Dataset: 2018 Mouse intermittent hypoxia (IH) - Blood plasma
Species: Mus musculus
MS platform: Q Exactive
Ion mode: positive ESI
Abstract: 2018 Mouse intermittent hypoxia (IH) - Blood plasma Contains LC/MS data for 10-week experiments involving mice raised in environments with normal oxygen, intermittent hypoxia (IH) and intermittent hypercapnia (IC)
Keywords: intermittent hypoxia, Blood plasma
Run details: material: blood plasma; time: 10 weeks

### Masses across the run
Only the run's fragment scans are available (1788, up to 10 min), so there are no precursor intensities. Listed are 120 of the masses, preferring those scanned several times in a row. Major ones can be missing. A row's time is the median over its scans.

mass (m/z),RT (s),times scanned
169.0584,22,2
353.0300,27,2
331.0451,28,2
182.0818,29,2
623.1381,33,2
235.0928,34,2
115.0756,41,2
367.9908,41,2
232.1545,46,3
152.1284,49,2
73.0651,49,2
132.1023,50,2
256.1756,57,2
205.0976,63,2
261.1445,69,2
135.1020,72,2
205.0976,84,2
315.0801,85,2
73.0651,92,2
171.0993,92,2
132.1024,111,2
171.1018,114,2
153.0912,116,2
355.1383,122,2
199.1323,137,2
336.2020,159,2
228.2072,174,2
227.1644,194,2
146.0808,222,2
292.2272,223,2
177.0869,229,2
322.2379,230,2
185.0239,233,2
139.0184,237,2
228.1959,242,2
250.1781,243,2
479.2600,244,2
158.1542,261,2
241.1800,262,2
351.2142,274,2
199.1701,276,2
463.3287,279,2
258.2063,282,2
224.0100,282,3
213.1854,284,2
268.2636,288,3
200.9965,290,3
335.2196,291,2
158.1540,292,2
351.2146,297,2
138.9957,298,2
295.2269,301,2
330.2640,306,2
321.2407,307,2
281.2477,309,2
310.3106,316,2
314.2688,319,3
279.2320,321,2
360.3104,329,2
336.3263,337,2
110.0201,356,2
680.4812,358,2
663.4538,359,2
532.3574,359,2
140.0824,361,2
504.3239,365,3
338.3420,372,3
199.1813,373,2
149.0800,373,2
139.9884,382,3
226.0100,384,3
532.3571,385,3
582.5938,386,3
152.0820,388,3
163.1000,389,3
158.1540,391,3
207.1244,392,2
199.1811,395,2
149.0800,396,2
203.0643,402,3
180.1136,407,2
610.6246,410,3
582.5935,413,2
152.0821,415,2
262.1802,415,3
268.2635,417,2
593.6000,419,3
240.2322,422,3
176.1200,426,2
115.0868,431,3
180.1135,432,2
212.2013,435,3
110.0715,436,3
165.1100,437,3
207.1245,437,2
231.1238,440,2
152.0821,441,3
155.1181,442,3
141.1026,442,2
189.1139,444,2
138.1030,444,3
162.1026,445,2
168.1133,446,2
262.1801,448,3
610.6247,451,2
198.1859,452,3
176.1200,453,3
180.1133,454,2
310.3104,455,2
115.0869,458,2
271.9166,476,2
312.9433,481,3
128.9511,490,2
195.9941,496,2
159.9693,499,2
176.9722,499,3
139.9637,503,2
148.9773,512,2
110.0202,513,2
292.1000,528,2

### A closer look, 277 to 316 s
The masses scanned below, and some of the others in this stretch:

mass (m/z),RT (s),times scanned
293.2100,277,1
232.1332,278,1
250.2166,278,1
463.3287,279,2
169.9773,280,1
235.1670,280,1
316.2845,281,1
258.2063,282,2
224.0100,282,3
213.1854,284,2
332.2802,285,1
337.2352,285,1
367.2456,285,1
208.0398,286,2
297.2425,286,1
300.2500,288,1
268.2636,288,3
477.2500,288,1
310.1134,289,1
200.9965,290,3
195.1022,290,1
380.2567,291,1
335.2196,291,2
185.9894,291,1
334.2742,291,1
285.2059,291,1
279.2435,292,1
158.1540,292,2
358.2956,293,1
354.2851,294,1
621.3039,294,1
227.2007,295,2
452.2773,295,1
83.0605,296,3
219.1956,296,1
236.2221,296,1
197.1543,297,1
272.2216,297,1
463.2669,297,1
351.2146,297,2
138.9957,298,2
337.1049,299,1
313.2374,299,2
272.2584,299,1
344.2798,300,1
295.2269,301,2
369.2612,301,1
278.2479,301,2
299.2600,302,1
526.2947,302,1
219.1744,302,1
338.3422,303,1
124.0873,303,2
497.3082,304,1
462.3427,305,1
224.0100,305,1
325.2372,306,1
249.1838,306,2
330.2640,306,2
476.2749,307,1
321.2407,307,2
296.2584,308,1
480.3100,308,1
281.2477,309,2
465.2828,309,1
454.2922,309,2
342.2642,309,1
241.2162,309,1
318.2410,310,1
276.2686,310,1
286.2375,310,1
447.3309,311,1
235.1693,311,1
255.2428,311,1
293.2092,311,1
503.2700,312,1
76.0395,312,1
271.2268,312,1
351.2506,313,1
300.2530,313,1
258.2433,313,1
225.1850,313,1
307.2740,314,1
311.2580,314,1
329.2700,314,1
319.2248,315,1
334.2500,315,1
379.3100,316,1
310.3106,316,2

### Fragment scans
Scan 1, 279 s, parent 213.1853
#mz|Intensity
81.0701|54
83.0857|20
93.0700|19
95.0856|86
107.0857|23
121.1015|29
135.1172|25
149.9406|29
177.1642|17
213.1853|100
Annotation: Likely formula C13H24O2 ([M+H]+, ion C13H25O2+). Confidence 0.90.
Peaks: 81.0701 = C6H9+ | 83.0857 = C6H11+ | 93.0700 = C7H9+ | 95.0856 = C7H11+ | 107.0857 = C8H11+ | 135.1172 = C10H15+ | 177.1642 = C13H21+ loss of 2 H2O | 213.1853 = precursor

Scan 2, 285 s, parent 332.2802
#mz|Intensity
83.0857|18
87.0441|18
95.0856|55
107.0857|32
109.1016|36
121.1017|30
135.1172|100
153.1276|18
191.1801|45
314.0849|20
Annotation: Likely formula C18H34O4 ([M+NH4]+, ion C18H38NO4+). Confidence 0.86.
Peaks: 83.0857 = C6H11+ | 87.0441 = C4H7O2+ | 95.0856 = C7H11+ | 107.0857 = C8H11+ | 109.1016 = C8H13+ | 121.1017 = C9H13+ | 135.1172 = C10H15+ | 153.1276 = C10H17O+
Possible structures for C18H34O4 [M+NH4]+ (probability): CC(C)CC(C)(C#CC(C)(CC(C)C)OCCO)OCCO (0.29) | none of these (0.71)

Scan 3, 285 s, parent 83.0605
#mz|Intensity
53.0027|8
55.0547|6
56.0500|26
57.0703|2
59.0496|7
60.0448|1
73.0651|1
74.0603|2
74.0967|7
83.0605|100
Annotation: Likely formula C4H6N2 ([M+H]+, ion C4H7N2+).

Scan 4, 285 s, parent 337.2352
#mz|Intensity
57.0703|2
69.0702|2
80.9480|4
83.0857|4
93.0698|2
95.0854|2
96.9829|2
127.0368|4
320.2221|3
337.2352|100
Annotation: Comes out with scan 2, and the two masses fit one molecule, C18H34O4, as [M+NH4]+ there and [M+Na]+ here. The ion is then C18H34NaO4+.

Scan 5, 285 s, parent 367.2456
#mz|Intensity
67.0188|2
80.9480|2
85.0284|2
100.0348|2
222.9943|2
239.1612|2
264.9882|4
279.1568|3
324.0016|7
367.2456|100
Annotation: Tentative composition C19H36NaO5+. This scan alone may not settle the call.

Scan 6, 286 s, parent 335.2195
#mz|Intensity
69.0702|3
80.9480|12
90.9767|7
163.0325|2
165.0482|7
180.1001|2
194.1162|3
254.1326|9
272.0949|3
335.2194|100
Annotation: Tentative composition C18H32NaO4+. This scan alone may not settle the call.

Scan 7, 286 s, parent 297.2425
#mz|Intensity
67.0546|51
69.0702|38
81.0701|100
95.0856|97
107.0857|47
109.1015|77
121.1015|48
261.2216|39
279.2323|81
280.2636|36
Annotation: The ion is C18H33O3+. Confidence 1.00.
Peaks: 67.0546 = C5H7+ | 69.0702 = C5H9+ | 81.0701 = C6H9+ | 95.0856 = C7H11+ | 107.0857 = C8H11+ | 109.1015 = C8H13+ | 121.1015 = C9H13+ | 261.2216 = C18H29O+ loss of 2 H2O | 279.2323 = C18H31O2+ loss of H2O

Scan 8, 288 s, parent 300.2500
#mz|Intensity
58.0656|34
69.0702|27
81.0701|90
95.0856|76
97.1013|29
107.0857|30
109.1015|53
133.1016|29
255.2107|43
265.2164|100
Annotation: Fragments with one fitting formula: 97.1013 C7H13+, 95.0856 C7H11+, 81.0701 C6H9+, 69.0702 C5H9+, 58.0656 C3H8N+.

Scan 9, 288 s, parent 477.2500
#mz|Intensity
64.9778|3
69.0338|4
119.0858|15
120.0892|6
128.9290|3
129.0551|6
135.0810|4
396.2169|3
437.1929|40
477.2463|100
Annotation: Fragments with one fitting formula: 135.0810 C9H11O+, 129.0551 C6H9O3+, 119.0858 C9H11+, 69.0338 C4H5O+.

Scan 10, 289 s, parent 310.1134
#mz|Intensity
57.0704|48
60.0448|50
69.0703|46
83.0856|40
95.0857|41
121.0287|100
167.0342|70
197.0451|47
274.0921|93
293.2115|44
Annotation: [M+H]+ of C11H19NO9; a weak lead is N-acetylneuraminate, CC(=O)NC1C(O)CC(O)(C(=O)O)OC1C(O)C(O)CO or something close to it. Confidence 0.63. Likely class: Organooxygen compounds.
Peaks: 57.0704 = C4H9+ | 60.0448 = C2H6NO+ | 69.0703 = C5H9+ | 83.0856 = C6H11+ | 95.0857 = C7H11+ | 121.0287 = C7H5O2+ | 167.0342 = C8H7O4+ | 197.0451 = C9H9O5+ | 274.0921 = C11H16NO7+ loss of 2 H2O
Possible structures for C11H19NO9 [M+H]+ (probability): N-acetylneuraminate, CC(=O)NC1C(O)CC(O)(C(=O)O)OC1C(O)C(O)CO (0.38) | Aceneuramic acid, CC(=O)NC(C(O)CC(=O)C(=O)O)C(O)C(O)C(O)CO (0.21) | CC(=O)NC1C(O)CC(O)(C(=O)O)OC(CO)C(O)C1O (0.06) | CC(=O)NC(C(O)C(O)CO)C1OC(O)(C(=O)O)CC1O (0.05) | CC(=O)NC1C(O)CC(O)(C(=O)O)OC(C(O)CO)C1O (0.05) | none of these (0.25)

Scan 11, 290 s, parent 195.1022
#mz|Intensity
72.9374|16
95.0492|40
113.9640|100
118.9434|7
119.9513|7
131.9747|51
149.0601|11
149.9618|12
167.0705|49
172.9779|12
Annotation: Likely formula C11H14O3 ([M+H]+, ion C11H15O3+). Some main peaks are unassigned, so the spectrum may be mixed.

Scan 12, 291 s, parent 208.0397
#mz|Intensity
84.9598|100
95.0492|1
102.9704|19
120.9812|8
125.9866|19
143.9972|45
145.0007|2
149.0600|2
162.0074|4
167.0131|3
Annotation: Reads as calcium adduct ion (CaC7H10N3O2+). Confidence 0.80.

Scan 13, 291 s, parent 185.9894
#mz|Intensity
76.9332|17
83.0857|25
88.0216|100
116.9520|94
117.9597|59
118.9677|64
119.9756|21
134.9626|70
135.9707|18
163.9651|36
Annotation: Reads as inorganic or metal-containing ion. Confidence 0.80.

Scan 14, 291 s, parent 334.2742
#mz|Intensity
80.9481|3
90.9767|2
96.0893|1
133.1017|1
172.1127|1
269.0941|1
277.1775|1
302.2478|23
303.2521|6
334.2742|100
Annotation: The ion is C21H36NO2+. Confidence 0.98.
Peaks: 133.1017 = C10H13+ | 172.1127 = C12H14N+ | 302.2478 = C20H32NO+ loss of CH4O | 334.2742 = precursor
Possible structures for C21H35NO2 [M+H]+ (probability): COC1(C)CC2C3CCC4N(C)C(=O)CCC4(C)C3CCC2(C)C1 (0.11) | COCC1CCC2C3CCC4N(C)C(=O)CCC4(C)C3CCC12C (0.09) | COC1C(C)CC2C3CCC4N(C)C(=O)CCC4(C)C3CCC21C (0.07) | COC1CC2C3C(C)CC4N(C)C(=O)CCC4(C)C3CCC2(C)C1 (0.04) | none of these (0.69)

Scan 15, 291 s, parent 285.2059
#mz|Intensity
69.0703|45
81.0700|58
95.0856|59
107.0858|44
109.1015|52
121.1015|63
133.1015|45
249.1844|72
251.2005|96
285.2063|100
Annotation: The ion is C16H29O4+. Confidence 1.00.
Peaks: 69.0703 = C5H9+ | 81.0700 = C6H9+ | 95.0856 = C7H11+ | 107.0858 = C8H11+ | 109.1015 = C8H13+ | 121.1015 = C9H13+ | 133.1015 = C10H13+ | 285.2063 = precursor

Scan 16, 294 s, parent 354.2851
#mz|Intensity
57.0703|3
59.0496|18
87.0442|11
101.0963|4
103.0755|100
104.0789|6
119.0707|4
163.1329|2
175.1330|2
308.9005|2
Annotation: Likely formula C17H36O6 ([M+NH4]+, ion C17H40NO6+). Confidence 0.95. Likely class: Organooxygen compounds.
Peaks: 59.0496 = C3H7O+ | 87.0442 = C4H7O2+ | 103.0755 = C5H11O2+
Possible structures for C17H36O6 [M+NH4]+ (probability): CCCCOCCOCCOCOCCOCCOCCCC (0.25) | none of these (0.75)

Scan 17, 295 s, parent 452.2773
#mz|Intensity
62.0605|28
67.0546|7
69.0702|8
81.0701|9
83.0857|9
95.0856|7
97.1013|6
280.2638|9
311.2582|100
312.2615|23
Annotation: Lipid: LPE 16:1 (C21H42NO7P, [M+H]+).
Peaks: 62.0605 = C2H8NO+ | 67.0546 = C5H7+ | 69.0702 = C5H9+ | 81.0701 = C6H9+ | 83.0857 = C6H11+ | 95.0856 = C7H11+ | 97.1013 = C7H13+ | 280.2638 = C18H34NO+ | 311.2582 = C19H35O3+

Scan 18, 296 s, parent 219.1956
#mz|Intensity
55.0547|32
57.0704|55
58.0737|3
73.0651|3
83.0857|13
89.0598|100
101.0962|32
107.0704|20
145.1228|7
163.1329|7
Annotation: The ion is C12H27O3+. Confidence 1.00. Likely class: Organooxygen compounds.
Peaks: 55.0547 = C4H7+ | 57.0704 = C4H9+ | 83.0857 = C6H11+ | 101.0962 = C6H13O+ | 107.0704 = C4H11O3+ | 145.1228 = C8H17O2+ loss of C4H10O | 163.1329 = C8H19O3+ loss of C4H8

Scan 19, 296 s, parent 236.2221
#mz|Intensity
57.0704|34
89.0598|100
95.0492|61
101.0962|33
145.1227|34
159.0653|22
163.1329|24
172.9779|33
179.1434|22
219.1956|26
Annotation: Likely 1-[2-(2-butoxyethoxy)ethoxy]butane, CCCCOCCOCCOCCCC (C12H26O3, [M+NH4]+). Confidence 0.73. Likely class: Organooxygen compounds.
Peaks: 57.0704 = C4H9+ (piece *CCCC) | 101.0962 = C6H13O+ (piece *CCOCCCC) | 163.1329 = C8H19O3+ (piece *OCCOCCOCCCC) | 219.1956 = C12H27O3+ loss of NH3
Possible structures for C12H26O3 [M+NH4]+ (probability): 1-[2-(2-butoxyethoxy)ethoxy]butane, CCCCOCCOCCOCCCC (0.73) | none of these (0.27)

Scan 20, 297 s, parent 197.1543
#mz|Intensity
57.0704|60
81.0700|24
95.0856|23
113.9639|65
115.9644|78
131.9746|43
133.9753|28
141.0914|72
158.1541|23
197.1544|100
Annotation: Tentative composition C12H21O2+.

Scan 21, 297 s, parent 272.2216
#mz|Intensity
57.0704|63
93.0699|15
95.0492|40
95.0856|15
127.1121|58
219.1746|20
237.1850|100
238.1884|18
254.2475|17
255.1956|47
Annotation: Likely formula C15H26O3 ([M+NH4]+, ion C15H30NO3+). Confidence 0.98.
Peaks: 57.0704 = C4H9+ | 93.0699 = C7H9+ | 95.0492 = C6H7O+ | 95.0856 = C7H11+ | 127.1121 = C8H15O+ | 219.1746 = C15H23O+ loss of 2 H2O + NH3 | 237.1850 = C15H25O2+ loss of H2O + NH3 | 255.1956 = C15H27O3+ loss of NH3

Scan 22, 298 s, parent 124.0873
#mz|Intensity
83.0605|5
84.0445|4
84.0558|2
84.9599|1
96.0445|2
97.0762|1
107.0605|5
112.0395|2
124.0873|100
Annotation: The ion is C6H10N3+. Confidence 1.00. Likely class: Diazines.
Peaks: 83.0605 = C4H7N2+ loss of C2H3N | 84.0558 = C3H6N3+ loss of C3H4 | 97.0762 = C5H9N2+ loss of HCN | 107.0605 = C6H7N2+ loss of NH3 | 124.0873 = precursor

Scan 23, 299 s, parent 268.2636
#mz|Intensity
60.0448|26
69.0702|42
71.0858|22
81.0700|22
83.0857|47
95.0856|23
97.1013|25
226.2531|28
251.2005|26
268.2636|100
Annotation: The ion is C17H34NO+. Confidence 1.00.
Peaks: 60.0448 = C2H6NO+ | 69.0702 = C5H9+ | 71.0858 = C5H11+ | 81.0700 = C6H9+ | 83.0857 = C6H11+ | 95.0856 = C7H11+ | 97.1013 = C7H13+ | 226.2531 = C15H32N+ loss of C2H2O | 268.2636 = precursor
Possible structures for C17H33NO [M+H]+ (probability): N-[(E)-pentadec-2-enyl]acetamide, CCCCCCCCCCCCC=CCNC(C)=O (0.10) | none of these (0.90)

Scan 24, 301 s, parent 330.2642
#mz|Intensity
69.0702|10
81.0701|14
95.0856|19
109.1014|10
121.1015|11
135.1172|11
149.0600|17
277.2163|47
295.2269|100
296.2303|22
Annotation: Likely formula C18H32O4 ([M+NH4]+, ion C18H36NO4+). Confidence 0.98.
Peaks: 69.0702 = C5H9+ | 81.0701 = C6H9+ | 95.0856 = C7H11+ | 109.1014 = C8H13+ | 121.1015 = C9H13+ | 135.1172 = C10H15+ | 149.0600 = C9H9O2+ | 277.2163 = C18H29O2+ loss of 2 H2O + NH3 | 295.2269 = C18H31O3+ loss of H2O + NH3

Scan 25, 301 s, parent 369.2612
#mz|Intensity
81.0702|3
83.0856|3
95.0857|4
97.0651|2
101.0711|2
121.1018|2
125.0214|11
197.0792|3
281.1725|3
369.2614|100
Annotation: Tentative composition C19H38NaO5+. Another ion of the same compound would help confirm this. Confidence 0.68.
Peaks: 81.0702 = C6H9+ | 83.0856 = C6H11+ | 95.0857 = C7H11+ | 97.0651 = C6H9O+ | 121.1018 = C9H13+ | 125.0214 = C4H6NaO3+ | 197.0792 = C8H14NaO4+ | 281.1725 = C14H26NaO4+ loss of C5H12O | 369.2614 = precursor

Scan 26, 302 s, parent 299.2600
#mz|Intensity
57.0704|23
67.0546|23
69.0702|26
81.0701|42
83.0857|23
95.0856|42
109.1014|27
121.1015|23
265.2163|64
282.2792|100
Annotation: The ion is C18H35O3+. Confidence 1.00.
Peaks: 57.0704 = C4H9+ | 67.0546 = C5H7+ | 69.0702 = C5H9+ | 81.0701 = C6H9+ | 83.0857 = C6H11+ | 95.0856 = C7H11+ | 109.1014 = C8H13+ | 121.1015 = C9H13+ | 265.2163 = C17H29O2+

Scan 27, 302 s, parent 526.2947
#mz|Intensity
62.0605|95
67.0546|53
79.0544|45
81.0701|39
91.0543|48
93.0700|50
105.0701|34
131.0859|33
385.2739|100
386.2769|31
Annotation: lysophosphatidylethanolamine; LPE 22:6; C27H44NO7P; [M+H]+.
Peaks: 62.0605 = C2H8NO+ | 67.0546 = C5H7+ | 79.0544 = C6H7+ | 81.0701 = C6H9+ | 91.0543 = C7H7+ | 93.0700 = C7H9+ | 105.0701 = C8H9+ | 131.0859 = C10H11+ | 385.2739 = C25H37O3+

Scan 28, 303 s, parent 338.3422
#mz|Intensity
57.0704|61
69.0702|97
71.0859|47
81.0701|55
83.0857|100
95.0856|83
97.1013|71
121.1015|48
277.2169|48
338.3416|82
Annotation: Likely formula C22H43NO ([M+H]+, ion C22H44NO+). Confidence 0.90. Likely class: Fatty Acyls.
Peaks: 57.0704 = C4H9+ | 69.0702 = C5H9+ | 71.0859 = C5H11+ | 81.0701 = C6H9+ | 83.0857 = C6H11+ | 95.0856 = C7H11+ | 97.1013 = C7H13+ | 121.1015 = C9H13+ | 338.3416 = precursor

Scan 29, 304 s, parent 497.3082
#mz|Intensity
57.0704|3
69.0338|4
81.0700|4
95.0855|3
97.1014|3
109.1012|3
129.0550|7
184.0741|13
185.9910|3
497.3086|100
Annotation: Fragments with one fitting formula: 129.0550 C6H9O3+, 109.1012 C8H13+, 97.1014 C7H13+, 95.0855 C7H11+, 81.0700 C6H9+, 69.0338 C4H5O+, 57.0704 C4H9+.

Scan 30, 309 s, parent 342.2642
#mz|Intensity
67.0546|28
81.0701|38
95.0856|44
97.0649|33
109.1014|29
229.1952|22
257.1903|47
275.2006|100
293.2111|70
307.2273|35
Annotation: Likely formula C19H32O4 ([M+NH4]+, ion C19H36NO4+). Confidence 0.96.
Peaks: 67.0546 = C5H7+ | 81.0701 = C6H9+ | 95.0856 = C7H11+ | 97.0649 = C6H9O+ | 109.1014 = C8H13+ | 229.1952 = C17H25+ | 257.1903 = C18H25O+ | 275.2006 = C18H27O2+ | 293.2111 = C18H29O3+ | 307.2273 = C19H31O3+ loss of H2O + NH3

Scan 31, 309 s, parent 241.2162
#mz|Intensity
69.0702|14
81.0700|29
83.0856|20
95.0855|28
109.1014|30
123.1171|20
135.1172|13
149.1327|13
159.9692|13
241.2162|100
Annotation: The ion is C15H29O2+. Confidence 0.99.
Peaks: 69.0702 = C5H9+ | 81.0700 = C6H9+ | 83.0856 = C6H11+ | 95.0855 = C7H11+ | 109.1014 = C8H13+ | 123.1171 = C9H15+ | 241.2162 = precursor

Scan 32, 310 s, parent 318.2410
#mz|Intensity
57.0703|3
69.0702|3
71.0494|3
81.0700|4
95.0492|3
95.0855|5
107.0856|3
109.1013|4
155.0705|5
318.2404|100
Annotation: The ion is C18H33NNaO2+. Another ion of the same compound would help confirm this. Confidence 0.94.
Peaks: 57.0703 = C4H9+ | 69.0702 = C5H9+ | 71.0494 = C4H7O+ | 81.0700 = C6H9+ | 95.0492 = C6H7O+ | 95.0855 = C7H11+ | 107.0856 = C8H11+ | 109.1013 = C8H13+ | 318.2404 = precursor

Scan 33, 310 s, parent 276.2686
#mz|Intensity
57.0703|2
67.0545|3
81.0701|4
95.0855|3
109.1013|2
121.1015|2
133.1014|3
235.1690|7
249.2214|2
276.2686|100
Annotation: Tentative composition C19H34N+. Confidence 0.69.
Peaks: 57.0703 = C4H9+ | 67.0545 = C5H7+ | 81.0701 = C6H9+ | 95.0855 = C7H11+ | 109.1013 = C8H13+ | 121.1015 = C9H13+ | 133.1014 = C10H13+ | 276.2686 = precursor

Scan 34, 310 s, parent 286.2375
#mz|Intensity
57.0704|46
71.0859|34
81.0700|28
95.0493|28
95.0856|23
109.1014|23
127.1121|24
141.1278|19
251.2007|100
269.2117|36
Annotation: The ion is C16H32NO3+. Confidence 1.00.
Peaks: 57.0704 = C4H9+ | 71.0859 = C5H11+ | 81.0700 = C6H9+ | 95.0493 = C6H7O+ | 95.0856 = C7H11+ | 109.1014 = C8H13+ | 127.1121 = C8H15O+ | 141.1278 = C9H17O+ | 251.2007 = C16H27O2+ loss of H2O + NH3 | 269.2117 = C16H29O3+ loss of NH3

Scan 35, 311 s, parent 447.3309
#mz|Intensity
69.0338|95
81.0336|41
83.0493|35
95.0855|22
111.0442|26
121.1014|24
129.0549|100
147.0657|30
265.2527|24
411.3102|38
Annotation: Likely formula C24H46O7 ([M+H]+, ion C24H47O7+). Confidence 0.99.
Peaks: 69.0338 = C4H5O+ | 81.0336 = C5H5O+ | 83.0493 = C5H7O+ | 95.0855 = C7H11+ | 111.0442 = C6H7O2+ | 121.1014 = C9H13+ | 129.0549 = C6H9O3+ | 147.0657 = C6H11O4+ | 265.2527 = C18H33O+ | 411.3102 = C24H43O5+ loss of 2 H2O

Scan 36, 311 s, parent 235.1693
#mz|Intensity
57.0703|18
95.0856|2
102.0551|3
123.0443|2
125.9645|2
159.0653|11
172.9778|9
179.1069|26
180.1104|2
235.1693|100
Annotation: Likely formula C15H22O2 ([M+H]+, ion C15H23O2+). Confidence 0.97.
Peaks: 57.0703 = C4H9+ | 95.0856 = C7H11+ | 123.0443 = C7H7O2+ | 179.1069 = C11H15O2+ loss of C4H8 | 235.1693 = precursor
Possible structures for C15H22O2 [M+H]+ (probability): 3,5-Ditert-butyl-4-hydroxybenzaldehyde, CC(C)(C)c1cc(C=O)cc(C(C)(C)C)c1O (0.35) | Petasol, C=C(C)C1CC2(C)C(=CC1=O)CCC(O)C2C (0.11) | 3,5-Di-tert-butylsalicylaldehyde, CC(C)(C)c1cc(C=O)c(O)c(C(C)(C)C)c1 (0.07) | none of these (0.47)

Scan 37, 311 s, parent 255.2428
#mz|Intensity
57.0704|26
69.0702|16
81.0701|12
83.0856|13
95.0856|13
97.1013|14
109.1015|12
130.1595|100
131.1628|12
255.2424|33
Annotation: Likely formula C15H30N2O ([M+H]+, ion C15H31N2O+). Confidence 0.77.
Peaks: 57.0704 = C4H9+ | 69.0702 = C5H9+ | 81.0701 = C6H9+ | 83.0856 = C6H11+ | 95.0856 = C7H11+ | 97.1013 = C7H13+ | 109.1015 = C8H13+ | 130.1595 = C8H20N+ | 255.2424 = precursor

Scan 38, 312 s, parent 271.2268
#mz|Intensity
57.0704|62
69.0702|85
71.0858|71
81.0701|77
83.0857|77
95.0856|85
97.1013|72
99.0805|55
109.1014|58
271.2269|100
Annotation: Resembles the [M+H-H2O]+ spectrum of 8-hydroxy-8-(3-octyloxiran-2-yl)octanoic acid (CCCCCCCCC1OC1C(O)CCCCCCC(=O)O, m/z 297.2424); the precursor differs by -C2H2. (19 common, 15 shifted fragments) That gives C16H31O3+. Treat the relationship as a lead only.
Peaks: 57.0704 = C4H9+ | 69.0702 = C5H9+ | 71.0858 = C5H11+ | 81.0701 = C6H9+ | 83.0857 = C6H11+ | 95.0856 = C7H11+ | 97.1013 = C7H13+ | 99.0805 = C6H11O+ | 109.1014 = C8H13+ | 271.2269 = precursor

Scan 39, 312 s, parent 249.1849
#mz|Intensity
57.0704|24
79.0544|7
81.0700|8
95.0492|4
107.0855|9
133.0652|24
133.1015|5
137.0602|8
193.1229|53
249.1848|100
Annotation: The ion is C16H25O2+. Confidence 0.99.
Peaks: 57.0704 = C4H9+ | 79.0544 = C6H7+ | 81.0700 = C6H9+ | 95.0492 = C6H7O+ | 107.0855 = C8H11+ | 133.0652 = C9H9O+ | 133.1015 = C10H13+ | 137.0602 = C8H9O2+ | 193.1229 = C12H17O2+ loss of C4H8 | 249.1848 = precursor

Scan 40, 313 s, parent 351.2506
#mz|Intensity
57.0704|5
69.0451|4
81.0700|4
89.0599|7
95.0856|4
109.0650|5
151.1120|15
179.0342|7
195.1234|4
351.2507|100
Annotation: A weak lead: MG 16:1, C19H36O4, [M+Na]+. Confidence 0.56.
Peaks: 57.0704 = C4H9+ | 81.0700 = C6H9+ | 95.0856 = C7H11+ | 109.0650 = C7H9O+ | 151.1120 = C10H15O+ | 351.2507 = precursor

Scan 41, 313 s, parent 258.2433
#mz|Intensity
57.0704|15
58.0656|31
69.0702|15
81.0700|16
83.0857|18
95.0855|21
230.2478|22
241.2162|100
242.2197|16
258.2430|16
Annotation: The ion is C15H32NO2+. Confidence 1.00.
Peaks: 57.0704 = C4H9+ | 58.0656 = C3H8N+ | 69.0702 = C5H9+ | 81.0700 = C6H9+ | 83.0857 = C6H11+ | 95.0855 = C7H11+ | 230.2478 = C14H32NO+ loss of CO | 241.2162 = C15H29O2+ loss of NH3 | 258.2430 = precursor

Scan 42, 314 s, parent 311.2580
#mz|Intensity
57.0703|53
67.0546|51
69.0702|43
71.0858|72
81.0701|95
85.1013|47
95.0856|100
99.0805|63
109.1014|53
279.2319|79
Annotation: The ion is C19H35O3+. Confidence 1.00. Likely class: Fatty Acyls.
Peaks: 57.0703 = C4H9+ | 67.0546 = C5H7+ | 69.0702 = C5H9+ | 71.0858 = C5H11+ | 81.0701 = C6H9+ | 85.1013 = C6H13+ | 95.0856 = C7H11+ | 99.0805 = C6H11O+ | 109.1014 = C8H13+ | 279.2319 = C18H31O2+ loss of CH4O

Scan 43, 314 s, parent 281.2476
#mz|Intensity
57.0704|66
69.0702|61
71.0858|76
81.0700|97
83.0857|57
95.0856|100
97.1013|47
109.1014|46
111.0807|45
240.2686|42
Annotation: The ion is C18H33O2+. Confidence 1.00.
Peaks: 57.0704 = C4H9+ | 69.0702 = C5H9+ | 71.0858 = C5H11+ | 81.0700 = C6H9+ | 83.0857 = C6H11+ | 95.0856 = C7H11+ | 97.1013 = C7H13+ | 109.1014 = C8H13+ | 111.0807 = C7H11O+

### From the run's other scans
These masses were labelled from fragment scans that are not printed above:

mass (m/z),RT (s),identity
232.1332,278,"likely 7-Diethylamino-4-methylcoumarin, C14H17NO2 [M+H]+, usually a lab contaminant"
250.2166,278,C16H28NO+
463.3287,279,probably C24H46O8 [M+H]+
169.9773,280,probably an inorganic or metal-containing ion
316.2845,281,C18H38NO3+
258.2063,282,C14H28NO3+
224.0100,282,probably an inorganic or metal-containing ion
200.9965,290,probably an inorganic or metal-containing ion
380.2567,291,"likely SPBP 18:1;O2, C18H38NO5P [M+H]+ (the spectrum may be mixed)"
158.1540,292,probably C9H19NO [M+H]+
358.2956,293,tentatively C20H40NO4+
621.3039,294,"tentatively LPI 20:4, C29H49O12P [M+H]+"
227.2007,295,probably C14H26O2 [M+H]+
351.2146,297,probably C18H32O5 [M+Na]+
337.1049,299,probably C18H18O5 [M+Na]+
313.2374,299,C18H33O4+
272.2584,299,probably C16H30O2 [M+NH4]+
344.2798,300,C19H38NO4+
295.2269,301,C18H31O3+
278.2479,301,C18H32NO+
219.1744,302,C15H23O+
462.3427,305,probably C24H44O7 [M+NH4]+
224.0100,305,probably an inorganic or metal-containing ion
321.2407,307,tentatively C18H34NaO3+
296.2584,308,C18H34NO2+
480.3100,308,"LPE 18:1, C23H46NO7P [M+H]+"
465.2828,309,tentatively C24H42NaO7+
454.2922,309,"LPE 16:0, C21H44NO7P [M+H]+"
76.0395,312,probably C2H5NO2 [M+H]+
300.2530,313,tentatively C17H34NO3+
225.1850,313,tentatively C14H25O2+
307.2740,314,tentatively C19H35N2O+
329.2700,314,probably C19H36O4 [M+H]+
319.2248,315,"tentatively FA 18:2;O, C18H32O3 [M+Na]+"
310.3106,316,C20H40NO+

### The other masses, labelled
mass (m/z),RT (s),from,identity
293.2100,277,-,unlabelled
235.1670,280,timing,probably [M+Na]+ of the molecule that gives 213.1854 (C13H24O2)
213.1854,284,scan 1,probably C13H24O2 [M+H]+
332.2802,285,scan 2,probably C18H34O4 [M+NH4]+
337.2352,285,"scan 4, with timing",probably [M+Na]+ of the molecule that gives 332.2802 (C18H34O4)
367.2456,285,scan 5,tentatively C19H36NaO5+
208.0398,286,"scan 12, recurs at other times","probably a calcium adduct ion (perhaps background, or a peak's tail)"
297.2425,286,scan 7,C18H33O3+
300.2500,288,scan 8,unlabelled
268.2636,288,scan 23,C17H34NO+
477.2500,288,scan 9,unlabelled
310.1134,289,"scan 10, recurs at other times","tentatively N-acetylneuraminate or an isomer, C11H19NO9 [M+H]+ (perhaps background, or a peak's tail)"
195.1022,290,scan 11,probably C11H14O3 [M+H]+ (the spectrum may be mixed)
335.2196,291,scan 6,tentatively C18H32NaO4+
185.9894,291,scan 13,probably an inorganic or metal-containing ion
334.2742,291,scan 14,C21H36NO2+
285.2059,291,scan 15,C16H29O4+
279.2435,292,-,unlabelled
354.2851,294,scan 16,probably C17H36O6 [M+NH4]+
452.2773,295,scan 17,"LPE 16:1, C21H42NO7P [M+H]+"
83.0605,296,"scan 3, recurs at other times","probably C4H6N2 [M+H]+ (perhaps background, or a peak's tail)"
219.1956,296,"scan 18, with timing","probably [M+H]+ of the molecule that gives 236.2221 (likely 1-[2-(2-butoxyethoxy)ethoxy]butane), usually a lab contaminant"
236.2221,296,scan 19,"likely 1-[2-(2-butoxyethoxy)ethoxy]butane, C12H26O3 [M+NH4]+, usually a lab contaminant"
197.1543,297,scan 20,tentatively C12H21O2+
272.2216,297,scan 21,probably C15H26O3 [M+NH4]+
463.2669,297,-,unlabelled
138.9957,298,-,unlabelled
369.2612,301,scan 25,tentatively C19H38NaO5+
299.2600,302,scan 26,C18H35O3+
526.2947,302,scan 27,"LPE 22:6, C27H44NO7P [M+H]+"
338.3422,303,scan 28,probably C22H43NO [M+H]+
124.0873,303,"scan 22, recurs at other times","C6H10N3+ (perhaps background, or a peak's tail)"
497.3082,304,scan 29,unlabelled
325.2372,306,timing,probably [M+H]+ of the molecule that gives 342.2642 (C19H32O4)
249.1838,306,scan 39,C16H25O2+
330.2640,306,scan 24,probably C18H32O4 [M+NH4]+
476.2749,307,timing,probably [M+Na]+ of the molecule that gives 454.2922 (LPE 16:0)
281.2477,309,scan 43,C18H33O2+
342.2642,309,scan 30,probably C19H32O4 [M+NH4]+
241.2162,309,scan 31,C15H29O2+
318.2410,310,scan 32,probably C18H33NNaO2+
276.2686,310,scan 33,tentatively C19H34N+
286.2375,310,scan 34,C16H32NO3+
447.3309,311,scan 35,probably C24H46O7 [M+H]+
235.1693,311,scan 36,probably C15H22O2 [M+H]+
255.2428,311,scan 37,probably C15H30N2O [M+H]+
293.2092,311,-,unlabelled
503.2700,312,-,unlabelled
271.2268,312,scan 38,C16H31O3+
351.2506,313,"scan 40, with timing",probably [M+Na]+ of the molecule that gives 329.2700 (C19H36O4)
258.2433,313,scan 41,C15H32NO2+
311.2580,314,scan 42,C19H35O3+
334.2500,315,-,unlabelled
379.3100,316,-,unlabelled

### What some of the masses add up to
- At 284 s, 2 masses probably come from one molecule, C13H24O2: 213.1854 [M+H]+ and 235.1670 [M+Na]+.
- At 285 s, 2 masses probably come from one molecule, C18H34O4: 332.2802 [M+NH4]+ and 337.2352 [M+Na]+.
- At 296 s, 2 masses probably come from one molecule, likely 1-[2-(2-butoxyethoxy)ethoxy]butane (C12H26O3), usually a lab contaminant: 236.2221 [M+NH4]+ and 219.1956 [M+H]+.
- At 309 s, 2 masses probably come from one molecule, LPE 16:0 (C21H44NO7P): 454.2922 [M+H]+ and 476.2749 [M+Na]+.
- At 309 s, 2 masses probably come from one molecule, C19H32O4: 342.2642 [M+NH4]+ and 325.2372 [M+H]+.
- At 314 s, 2 masses probably come from one molecule, C19H36O4: 329.2700 [M+H]+ and 351.2506 [M+Na]+.